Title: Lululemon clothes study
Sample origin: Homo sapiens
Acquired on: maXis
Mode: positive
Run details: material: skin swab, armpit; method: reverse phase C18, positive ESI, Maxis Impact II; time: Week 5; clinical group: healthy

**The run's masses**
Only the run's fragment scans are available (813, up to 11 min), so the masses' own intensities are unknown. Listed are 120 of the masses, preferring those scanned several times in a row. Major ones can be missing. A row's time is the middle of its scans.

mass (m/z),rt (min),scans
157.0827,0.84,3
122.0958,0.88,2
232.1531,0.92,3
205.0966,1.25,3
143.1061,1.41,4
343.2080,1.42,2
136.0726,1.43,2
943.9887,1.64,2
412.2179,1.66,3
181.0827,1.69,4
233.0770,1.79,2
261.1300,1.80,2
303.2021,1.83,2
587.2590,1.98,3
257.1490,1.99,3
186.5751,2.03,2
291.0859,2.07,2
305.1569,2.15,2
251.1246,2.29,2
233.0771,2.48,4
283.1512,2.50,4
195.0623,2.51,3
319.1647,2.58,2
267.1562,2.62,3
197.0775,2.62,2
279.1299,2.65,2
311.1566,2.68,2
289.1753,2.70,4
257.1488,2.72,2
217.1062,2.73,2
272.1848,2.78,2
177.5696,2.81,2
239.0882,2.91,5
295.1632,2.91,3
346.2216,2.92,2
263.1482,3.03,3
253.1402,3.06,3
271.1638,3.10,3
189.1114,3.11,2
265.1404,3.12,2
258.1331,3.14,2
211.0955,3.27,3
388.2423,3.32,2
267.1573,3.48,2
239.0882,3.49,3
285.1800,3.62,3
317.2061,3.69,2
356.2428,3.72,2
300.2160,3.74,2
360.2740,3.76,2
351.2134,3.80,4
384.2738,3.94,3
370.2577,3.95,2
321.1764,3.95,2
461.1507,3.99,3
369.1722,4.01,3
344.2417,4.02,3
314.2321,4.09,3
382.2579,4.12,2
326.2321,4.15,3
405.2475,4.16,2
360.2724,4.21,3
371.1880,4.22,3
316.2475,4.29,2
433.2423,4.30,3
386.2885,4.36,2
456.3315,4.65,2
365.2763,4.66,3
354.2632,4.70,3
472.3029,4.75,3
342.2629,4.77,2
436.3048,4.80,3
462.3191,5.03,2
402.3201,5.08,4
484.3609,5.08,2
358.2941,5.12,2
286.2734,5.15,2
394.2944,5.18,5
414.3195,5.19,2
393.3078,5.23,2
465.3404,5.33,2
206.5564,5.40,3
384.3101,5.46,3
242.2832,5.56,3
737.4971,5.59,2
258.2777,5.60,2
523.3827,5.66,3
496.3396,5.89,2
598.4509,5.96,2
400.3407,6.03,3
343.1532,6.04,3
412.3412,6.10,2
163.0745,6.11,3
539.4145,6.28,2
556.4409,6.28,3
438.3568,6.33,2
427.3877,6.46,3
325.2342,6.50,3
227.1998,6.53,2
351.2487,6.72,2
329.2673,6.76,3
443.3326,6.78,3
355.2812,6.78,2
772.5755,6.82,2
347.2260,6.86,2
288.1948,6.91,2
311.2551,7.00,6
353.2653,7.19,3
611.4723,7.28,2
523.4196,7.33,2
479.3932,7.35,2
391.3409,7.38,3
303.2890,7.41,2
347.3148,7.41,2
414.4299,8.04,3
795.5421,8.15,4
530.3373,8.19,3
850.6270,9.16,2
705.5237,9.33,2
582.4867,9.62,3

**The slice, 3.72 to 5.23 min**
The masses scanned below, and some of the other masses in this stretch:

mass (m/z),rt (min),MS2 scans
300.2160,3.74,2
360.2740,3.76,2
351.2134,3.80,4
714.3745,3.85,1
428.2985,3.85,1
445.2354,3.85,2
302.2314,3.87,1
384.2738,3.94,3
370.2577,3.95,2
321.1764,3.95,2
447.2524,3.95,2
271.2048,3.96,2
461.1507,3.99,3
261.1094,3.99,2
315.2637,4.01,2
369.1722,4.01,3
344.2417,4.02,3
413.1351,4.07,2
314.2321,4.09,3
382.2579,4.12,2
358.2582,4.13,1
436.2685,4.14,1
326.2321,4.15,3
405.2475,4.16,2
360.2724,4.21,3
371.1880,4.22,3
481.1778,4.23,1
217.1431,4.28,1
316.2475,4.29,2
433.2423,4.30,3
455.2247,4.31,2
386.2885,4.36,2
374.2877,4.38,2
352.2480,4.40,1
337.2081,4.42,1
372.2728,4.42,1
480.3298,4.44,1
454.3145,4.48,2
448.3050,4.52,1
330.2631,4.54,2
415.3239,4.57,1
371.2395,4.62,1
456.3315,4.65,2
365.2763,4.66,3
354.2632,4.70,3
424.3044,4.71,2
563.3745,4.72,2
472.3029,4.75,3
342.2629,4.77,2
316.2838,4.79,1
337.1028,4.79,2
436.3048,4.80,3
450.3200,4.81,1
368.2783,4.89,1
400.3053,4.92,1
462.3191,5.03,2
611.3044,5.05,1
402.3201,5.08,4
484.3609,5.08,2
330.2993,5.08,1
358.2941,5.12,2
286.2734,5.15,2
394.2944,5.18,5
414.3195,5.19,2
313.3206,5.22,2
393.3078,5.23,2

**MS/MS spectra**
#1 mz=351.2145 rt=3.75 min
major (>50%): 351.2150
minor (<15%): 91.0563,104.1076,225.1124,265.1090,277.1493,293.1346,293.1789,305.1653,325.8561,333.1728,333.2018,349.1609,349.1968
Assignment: Ion formula probably C20H31O5+. This scan alone may not settle the call.

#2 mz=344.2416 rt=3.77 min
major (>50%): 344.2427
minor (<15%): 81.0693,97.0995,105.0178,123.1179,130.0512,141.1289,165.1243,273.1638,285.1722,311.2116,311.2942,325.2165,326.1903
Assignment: Ion formula probably C18H34NO5+. This scan alone may not settle the call.

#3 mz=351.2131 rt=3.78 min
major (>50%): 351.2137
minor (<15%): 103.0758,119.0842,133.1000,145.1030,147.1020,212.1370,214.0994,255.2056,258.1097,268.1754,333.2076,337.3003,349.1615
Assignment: Ion formula probably C20H31O5+. This scan alone may not settle the call.

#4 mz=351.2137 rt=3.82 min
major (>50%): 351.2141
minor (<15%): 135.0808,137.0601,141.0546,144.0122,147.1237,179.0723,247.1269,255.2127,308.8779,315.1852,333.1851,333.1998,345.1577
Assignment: Ion formula probably C20H31O5+. This scan alone may not settle the call.

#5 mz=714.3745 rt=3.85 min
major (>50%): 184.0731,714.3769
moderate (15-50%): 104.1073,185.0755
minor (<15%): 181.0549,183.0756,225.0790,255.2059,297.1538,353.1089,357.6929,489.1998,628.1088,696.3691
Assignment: Neutral losses: H2O to 696.3691. Small ions: 104.1073 C5H14NO+. Often a marker: 104.1073 (choline); isomers are possible. No confident formula. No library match.

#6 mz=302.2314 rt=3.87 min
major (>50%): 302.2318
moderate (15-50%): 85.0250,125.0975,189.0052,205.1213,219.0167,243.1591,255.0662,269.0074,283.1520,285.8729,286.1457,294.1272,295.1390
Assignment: Ion formula probably C16H32NO4+. This ion alone may not settle the call. Some main peaks are unassigned, so the spectrum may be mixed.

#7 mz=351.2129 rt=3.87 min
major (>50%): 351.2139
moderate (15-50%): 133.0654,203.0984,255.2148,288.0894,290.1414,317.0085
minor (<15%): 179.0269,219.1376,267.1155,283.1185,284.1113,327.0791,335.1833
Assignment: Ion formula probably C20H31O5+. This scan alone may not settle the call.

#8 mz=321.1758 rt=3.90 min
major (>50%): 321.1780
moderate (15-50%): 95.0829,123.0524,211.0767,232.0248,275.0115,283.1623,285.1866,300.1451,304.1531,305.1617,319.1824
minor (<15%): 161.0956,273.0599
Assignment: Ion formula probably C15H26N2NaO4+. This ion alone may not settle the call.

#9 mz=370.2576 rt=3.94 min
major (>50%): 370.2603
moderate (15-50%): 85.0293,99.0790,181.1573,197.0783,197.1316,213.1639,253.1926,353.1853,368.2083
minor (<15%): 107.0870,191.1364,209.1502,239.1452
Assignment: acylcarnitine; CAR 13:2;O; C20H35NO5; [M+H]+.
Fragment ions:
- m/z 85.0293 C4H5O2+
- m/z 99.0790 C6H11O+
- m/z 107.0870 C8H11+
- m/z 181.1573 C12H21O+
- m/z 197.1316 C15H17+
- m/z 239.1452 C17H19O+
- m/z 253.1926 C19H25+
- m/z 370.2603 precursor

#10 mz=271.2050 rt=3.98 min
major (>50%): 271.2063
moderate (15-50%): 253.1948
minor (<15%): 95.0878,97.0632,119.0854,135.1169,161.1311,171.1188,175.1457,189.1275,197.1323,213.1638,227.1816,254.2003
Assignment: Composition C19H27O+; not identified further.
Fragment ions:
- m/z 97.0632 C6H9O+
- m/z 119.0854 C9H11+
- m/z 135.1169 C10H15+
- m/z 161.1311 C12H17+
- m/z 171.1188 C13H15+
- m/z 189.1275 C13H17O+
- m/z 197.1323 C15H17+
- m/z 213.1638 C16H21+
- m/z 227.1816 C17H23+
- m/z 253.1948 C19H25+
- m/z 271.2063 precursor

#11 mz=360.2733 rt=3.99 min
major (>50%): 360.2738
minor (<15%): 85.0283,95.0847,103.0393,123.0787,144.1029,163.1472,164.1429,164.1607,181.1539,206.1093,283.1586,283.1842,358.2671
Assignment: [M+H]+ of CAR 12:0;O, C19H37NO5 (rule-based lipid annotation).
Fragment ions:
- m/z 85.0283 C4H5O2+
- m/z 95.0847 C7H11+
- m/z 103.0393 C4H7O3+
- m/z 123.0787 C8H11O+
- m/z 144.1029 C7H14NO2+
- m/z 163.1472 C12H19+
- m/z 164.1429 C11H18N+
- m/z 360.2738 precursor

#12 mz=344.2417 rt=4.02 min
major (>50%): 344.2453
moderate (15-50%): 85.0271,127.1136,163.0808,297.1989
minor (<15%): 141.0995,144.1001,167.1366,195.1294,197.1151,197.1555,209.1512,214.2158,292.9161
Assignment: Lipid: CAR 11:1;O (C18H33NO5, [M+H]+).
Fragment ions:
- m/z 85.0271 C4H5O2+
- m/z 127.1136 C8H15O+
- m/z 144.1001 C7H14NO2+
- m/z 197.1151 C11H17O3+
- m/z 197.1555 C12H21O2+
- m/z 214.2158 C13H28NO+
- m/z 344.2453 precursor

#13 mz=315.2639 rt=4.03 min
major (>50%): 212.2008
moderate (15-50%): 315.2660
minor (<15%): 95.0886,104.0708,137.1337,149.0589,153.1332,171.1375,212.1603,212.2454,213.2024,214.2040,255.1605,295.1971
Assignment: Composition C17H35N2O3+; not identified further.
Fragment ions:
- m/z 104.0708 C4H10NO2+
- m/z 137.1337 C10H17+
- m/z 212.2008 C13H26NO+
- m/z 315.2660 precursor
Ranked candidates for C17H34N2O3 [M+H]+:
- 0.53 2-[3-(decanoylamino)propyl-dimethylazaniumyl]acetate, CCCCCCCCCC(=O)NCCC[N+](C)(C)CC(=O)[O-]
- 0.47 other

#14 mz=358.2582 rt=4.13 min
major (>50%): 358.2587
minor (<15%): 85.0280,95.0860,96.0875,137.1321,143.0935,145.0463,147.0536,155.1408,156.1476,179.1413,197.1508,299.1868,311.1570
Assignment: Lipid: CAR 12:1;O (C19H35NO5, [M+H]+). The places of the oxygens and of any double bond are not determined.
Fragment ions:
- m/z 85.0280 C4H5O2+
- m/z 95.0860 C7H11+
- m/z 137.1321 C10H17+
- m/z 179.1413 C12H19O+
- m/z 299.1868 C16H27O5+
- m/z 358.2587 precursor

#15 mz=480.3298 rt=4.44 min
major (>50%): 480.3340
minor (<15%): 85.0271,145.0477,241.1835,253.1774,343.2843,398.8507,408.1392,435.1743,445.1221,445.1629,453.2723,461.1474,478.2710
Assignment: [M+H]+ of CAR 20:4;O2, C27H45NO6 (rule-based lipid annotation). Only the carbons, unsaturation and extra oxygens of the chain are known.
Fragment ions:
- m/z 85.0271 C4H5O2+
- m/z 145.0477 C6H9O4+
- m/z 253.1774 C15H25O3+
- m/z 343.2843 C20H39O4+
- m/z 480.3340 precursor

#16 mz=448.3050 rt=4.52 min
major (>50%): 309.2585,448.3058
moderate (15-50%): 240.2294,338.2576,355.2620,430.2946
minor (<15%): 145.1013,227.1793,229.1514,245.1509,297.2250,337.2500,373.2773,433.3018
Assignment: Composition C26H42NO5+; not identified further.
Fragment ions:
- m/z 145.1013 C11H13+
- m/z 227.1793 C17H23+
- m/z 245.1509 C16H21O2+
- m/z 309.2585 C23H33+
- m/z 337.2500 C24H33O+
- m/z 355.2620 C24H35O2+
- m/z 373.2773 C24H37O3+
- m/z 430.2946 C26H40NO4+
- m/z 448.3058 precursor
Ranked candidates for C26H41NO5 [M+H]+:
- 0.08 CC(CCC(=O)NCC(=O)O)C1CCC2C3CCC4CC(O)CCC4(C)C3CC(=O)C12C (in silico)
- 0.06 7-oxo-glycolithocholate, CC(CCC(=O)NCC(=O)O)C1CCC2C3C(=O)CC4CC(O)CCC4(C)C3CCC12C
- 0.86 other

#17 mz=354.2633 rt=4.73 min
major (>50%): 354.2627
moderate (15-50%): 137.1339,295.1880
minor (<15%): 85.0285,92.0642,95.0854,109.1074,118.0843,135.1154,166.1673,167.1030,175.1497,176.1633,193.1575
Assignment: A weak lead: CAR 13:2, C20H35NO4, [M+H]+.
Fragment ions:
- m/z 85.0285 C4H5O2+
- m/z 95.0854 C7H11+
- m/z 135.1154 C10H15+
- m/z 137.1339 C10H17+
- m/z 175.1497 C13H19+
- m/z 176.1633 C9H22NO2+
- m/z 193.1575 C13H21O+
- m/z 295.1880 C17H27O4+
- m/z 354.2627 precursor

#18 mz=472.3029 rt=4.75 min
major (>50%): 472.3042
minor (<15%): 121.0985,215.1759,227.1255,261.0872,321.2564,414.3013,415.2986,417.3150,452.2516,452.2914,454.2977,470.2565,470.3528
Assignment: Likely Glycoursodeoxycholic acid, CC(CCC(=O)NCC(=O)O)C1CCC2C3C(O)CC4CC(O)CCC4(C)C3CCC12C or a close isomer (C26H43NO5, [M+Na]+). Class: Steroids and steroid derivatives. This ion alone may not settle the call.
Fragment ions:
- m/z 454.2977 C26H41NNaO4+
- m/z 472.3042 precursor

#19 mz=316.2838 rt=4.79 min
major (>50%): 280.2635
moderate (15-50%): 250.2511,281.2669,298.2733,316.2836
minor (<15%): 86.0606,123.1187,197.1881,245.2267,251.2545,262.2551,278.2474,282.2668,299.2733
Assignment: Ion formula probably C18H38NO3+.
Fragment ions:
- m/z 86.0606 C4H8NO+
- m/z 123.1187 C9H15+
- m/z 197.1881 C13H25O+
- m/z 245.2267 C18H29+
- m/z 250.2511 C17H32N+
- m/z 262.2551 C18H32N+
- m/z 280.2635 C18H34NO+
- m/z 298.2733 C18H36NO2+
- m/z 316.2836 precursor

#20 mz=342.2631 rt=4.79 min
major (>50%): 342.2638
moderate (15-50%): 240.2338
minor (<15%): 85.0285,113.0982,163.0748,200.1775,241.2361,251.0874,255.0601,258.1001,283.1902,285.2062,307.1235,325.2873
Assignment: Ion formula probably C19H36NO4+.
Fragment ions:
- m/z 85.0285 C4H5O2+
- m/z 163.0748 C10H11O2+
- m/z 240.2338 C15H30NO+
- m/z 283.1902 C16H27O4+
- m/z 285.2062 C16H29O4+
- m/z 342.2638 precursor

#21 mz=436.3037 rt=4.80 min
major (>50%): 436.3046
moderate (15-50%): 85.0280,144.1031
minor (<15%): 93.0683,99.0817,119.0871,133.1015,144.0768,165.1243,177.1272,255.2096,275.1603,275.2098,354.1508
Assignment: Lipid: CAR 18:4;O (C25H41NO5, [M+H]+). The places of the oxygens and of any double bond are not determined.
Fragment ions:
- m/z 85.0280 C4H5O2+
- m/z 93.0683 C7H9+
- m/z 99.0817 C6H11O+
- m/z 119.0871 C9H11+
- m/z 133.1015 C10H13+
- m/z 144.1031 C7H14NO2+
- m/z 177.1272 C12H17O+
- m/z 255.2096 C19H27+
- m/z 436.3046 precursor

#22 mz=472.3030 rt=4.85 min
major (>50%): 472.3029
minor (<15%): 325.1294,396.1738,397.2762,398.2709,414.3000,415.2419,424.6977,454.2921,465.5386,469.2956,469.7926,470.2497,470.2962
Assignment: Composition C26H43NNaO5+; not identified further. This ion alone may not settle the call.

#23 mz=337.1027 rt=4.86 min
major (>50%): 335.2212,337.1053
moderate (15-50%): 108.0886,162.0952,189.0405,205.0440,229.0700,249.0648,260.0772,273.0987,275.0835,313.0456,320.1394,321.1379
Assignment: Composition C18H18NaO5+; not identified further. This ion alone may not settle the call. Some main peaks are unassigned, so the spectrum may be mixed.

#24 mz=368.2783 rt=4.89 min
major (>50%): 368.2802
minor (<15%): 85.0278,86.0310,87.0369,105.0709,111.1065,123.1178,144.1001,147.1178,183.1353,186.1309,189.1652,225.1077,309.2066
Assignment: Lipid: CAR 14:2 (C21H37NO4, [M+H]+).
Fragment ions:
- m/z 85.0278 C4H5O2+
- m/z 105.0709 C8H9+
- m/z 123.1178 C9H15+
- m/z 144.1001 C7H14NO2+
- m/z 147.1178 C11H15+
- m/z 189.1652 C14H21+
- m/z 309.2066 C18H29O4+
- m/z 368.2802 precursor

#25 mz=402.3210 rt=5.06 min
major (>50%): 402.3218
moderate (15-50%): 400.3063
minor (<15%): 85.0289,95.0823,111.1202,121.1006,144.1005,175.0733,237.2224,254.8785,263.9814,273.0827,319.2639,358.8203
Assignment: Lipid: CAR 15:0;O (C22H43NO5, [M+H]+).
Fragment ions:
- m/z 85.0289 C4H5O2+
- m/z 121.1006 C9H13+
- m/z 144.1005 C7H14NO2+
- m/z 237.2224 C16H29O+
- m/z 319.2639 C21H35O2+
- m/z 402.3218 precursor

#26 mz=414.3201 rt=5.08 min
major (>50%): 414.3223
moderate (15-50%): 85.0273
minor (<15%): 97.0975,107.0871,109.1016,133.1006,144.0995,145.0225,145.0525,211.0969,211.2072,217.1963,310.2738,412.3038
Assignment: Ion formula probably C23H44NO5+. This scan alone may not settle the call.

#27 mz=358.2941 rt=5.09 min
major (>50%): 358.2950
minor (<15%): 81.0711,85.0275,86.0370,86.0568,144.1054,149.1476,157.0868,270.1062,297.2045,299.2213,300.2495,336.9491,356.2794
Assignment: Ion formula probably C20H40NO4+. This scan alone may not settle the call.

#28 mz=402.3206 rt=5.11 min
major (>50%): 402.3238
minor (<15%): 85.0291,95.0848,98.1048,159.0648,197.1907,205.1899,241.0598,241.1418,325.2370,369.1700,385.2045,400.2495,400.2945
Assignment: [M+H]+ of CAR 15:0;O, C22H43NO5 (rule-based lipid annotation).
Fragment ions:
- m/z 85.0291 C4H5O2+
- m/z 95.0848 C7H11+
- m/z 159.0648 C7H11O4+
- m/z 197.1907 C13H25O+
- m/z 325.2370 C19H33O4+
- m/z 402.3238 precursor

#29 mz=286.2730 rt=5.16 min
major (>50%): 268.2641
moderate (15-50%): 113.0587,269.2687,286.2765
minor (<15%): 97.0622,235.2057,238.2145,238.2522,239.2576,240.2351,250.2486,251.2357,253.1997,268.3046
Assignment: Likely formula C17H35NO2 ([M+H]+, ion C17H36NO2+).
Fragment ions:
- m/z 113.0587 C6H9O2+
- m/z 238.2145 C15H28NO+
- m/z 238.2522 C16H32N+
- m/z 240.2351 C15H30NO+
- m/z 251.2357 C17H31O+
- m/z 268.2641 C17H34NO+
- m/z 286.2765 precursor

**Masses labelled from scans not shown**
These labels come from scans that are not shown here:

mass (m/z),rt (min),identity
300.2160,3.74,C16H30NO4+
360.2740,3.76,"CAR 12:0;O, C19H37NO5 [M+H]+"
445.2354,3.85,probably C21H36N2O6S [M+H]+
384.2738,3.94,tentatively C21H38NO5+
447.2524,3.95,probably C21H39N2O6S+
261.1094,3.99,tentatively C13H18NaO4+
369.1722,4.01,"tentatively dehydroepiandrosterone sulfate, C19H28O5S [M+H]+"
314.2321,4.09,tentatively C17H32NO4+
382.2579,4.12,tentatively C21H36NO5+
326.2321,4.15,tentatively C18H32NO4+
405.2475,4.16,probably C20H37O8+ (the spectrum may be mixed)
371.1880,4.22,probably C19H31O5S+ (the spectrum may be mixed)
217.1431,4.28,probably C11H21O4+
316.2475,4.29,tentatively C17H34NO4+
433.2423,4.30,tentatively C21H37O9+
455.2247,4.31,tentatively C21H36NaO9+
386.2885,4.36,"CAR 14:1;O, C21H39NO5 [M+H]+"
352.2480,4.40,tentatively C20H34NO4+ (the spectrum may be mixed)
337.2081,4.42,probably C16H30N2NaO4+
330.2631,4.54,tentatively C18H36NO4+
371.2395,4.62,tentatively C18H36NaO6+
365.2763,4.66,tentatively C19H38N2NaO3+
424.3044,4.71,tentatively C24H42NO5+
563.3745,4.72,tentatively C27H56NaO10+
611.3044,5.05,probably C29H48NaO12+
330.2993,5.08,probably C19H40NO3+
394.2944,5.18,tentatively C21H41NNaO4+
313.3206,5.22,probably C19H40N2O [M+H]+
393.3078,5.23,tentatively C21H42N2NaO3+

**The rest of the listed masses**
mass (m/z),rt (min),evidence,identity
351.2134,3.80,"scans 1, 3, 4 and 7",tentatively C20H31O5+
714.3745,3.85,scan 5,unknown
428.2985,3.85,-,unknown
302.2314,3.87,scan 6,tentatively C16H32NO4+ (the spectrum may be mixed)
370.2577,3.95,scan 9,"CAR 13:2;O, C20H35NO5 [M+H]+"
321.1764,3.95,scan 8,tentatively C15H26N2NaO4+
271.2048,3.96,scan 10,C19H27O+
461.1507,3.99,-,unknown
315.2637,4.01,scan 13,C17H35N2O3+
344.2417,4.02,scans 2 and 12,"CAR 11:1;O, C18H33NO5 [M+H]+"
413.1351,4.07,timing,probably [M+2Na-H]+ of the molecule that gives 369.1722 (tentatively dehydroepiandrosterone sulfate)
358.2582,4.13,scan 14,"CAR 12:1;O, C19H35NO5 [M+H]+"
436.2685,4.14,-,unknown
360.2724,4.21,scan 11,"CAR 12:0;O, C19H37NO5 [M+H]+"
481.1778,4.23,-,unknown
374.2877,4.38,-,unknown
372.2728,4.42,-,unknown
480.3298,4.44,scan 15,"CAR 20:4;O2, C27H45NO6 [M+H]+"
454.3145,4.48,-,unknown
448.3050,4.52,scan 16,C26H42NO5+
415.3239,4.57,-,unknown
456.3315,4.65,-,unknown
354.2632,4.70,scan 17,"tentatively CAR 13:2, C20H35NO4 [M+H]+"
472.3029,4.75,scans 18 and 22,"likely Glycoursodeoxycholic acid or an isomer, C26H43NO5 [M+Na]+"
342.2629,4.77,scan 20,tentatively C19H36NO4+
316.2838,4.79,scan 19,tentatively C18H38NO3+
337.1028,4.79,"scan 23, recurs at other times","probably C18H18NaO5+ (the spectrum may be mixed) (perhaps background, or a peak's tail)"
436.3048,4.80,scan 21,"CAR 18:4;O, C25H41NO5 [M+H]+"
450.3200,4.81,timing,probably [M+H]+ of the molecule that gives 472.3029 (likely Glycoursodeoxycholic acid or an isomer)
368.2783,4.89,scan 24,"CAR 14:2, C21H37NO4 [M+H]+"
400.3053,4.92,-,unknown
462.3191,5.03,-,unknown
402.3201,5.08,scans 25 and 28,"CAR 15:0;O, C22H43NO5 [M+H]+"
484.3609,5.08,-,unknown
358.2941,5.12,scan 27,tentatively C20H40NO4+
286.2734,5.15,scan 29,probably C17H35NO2 [M+H]+
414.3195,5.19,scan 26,tentatively C23H44NO5+

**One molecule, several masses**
- At 4.01 min, 2 masses probably come from one molecule, tentatively dehydroepiandrosterone sulfate (C19H28O5S): 369.1722 [M+H]+ and 413.1351 [M+2Na-H]+.
- At 4.75 min, 2 masses probably come from one molecule, likely Glycoursodeoxycholic acid or an isomer (C26H43NO5): 472.3029 [M+Na]+ and 450.3200 [M+H]+.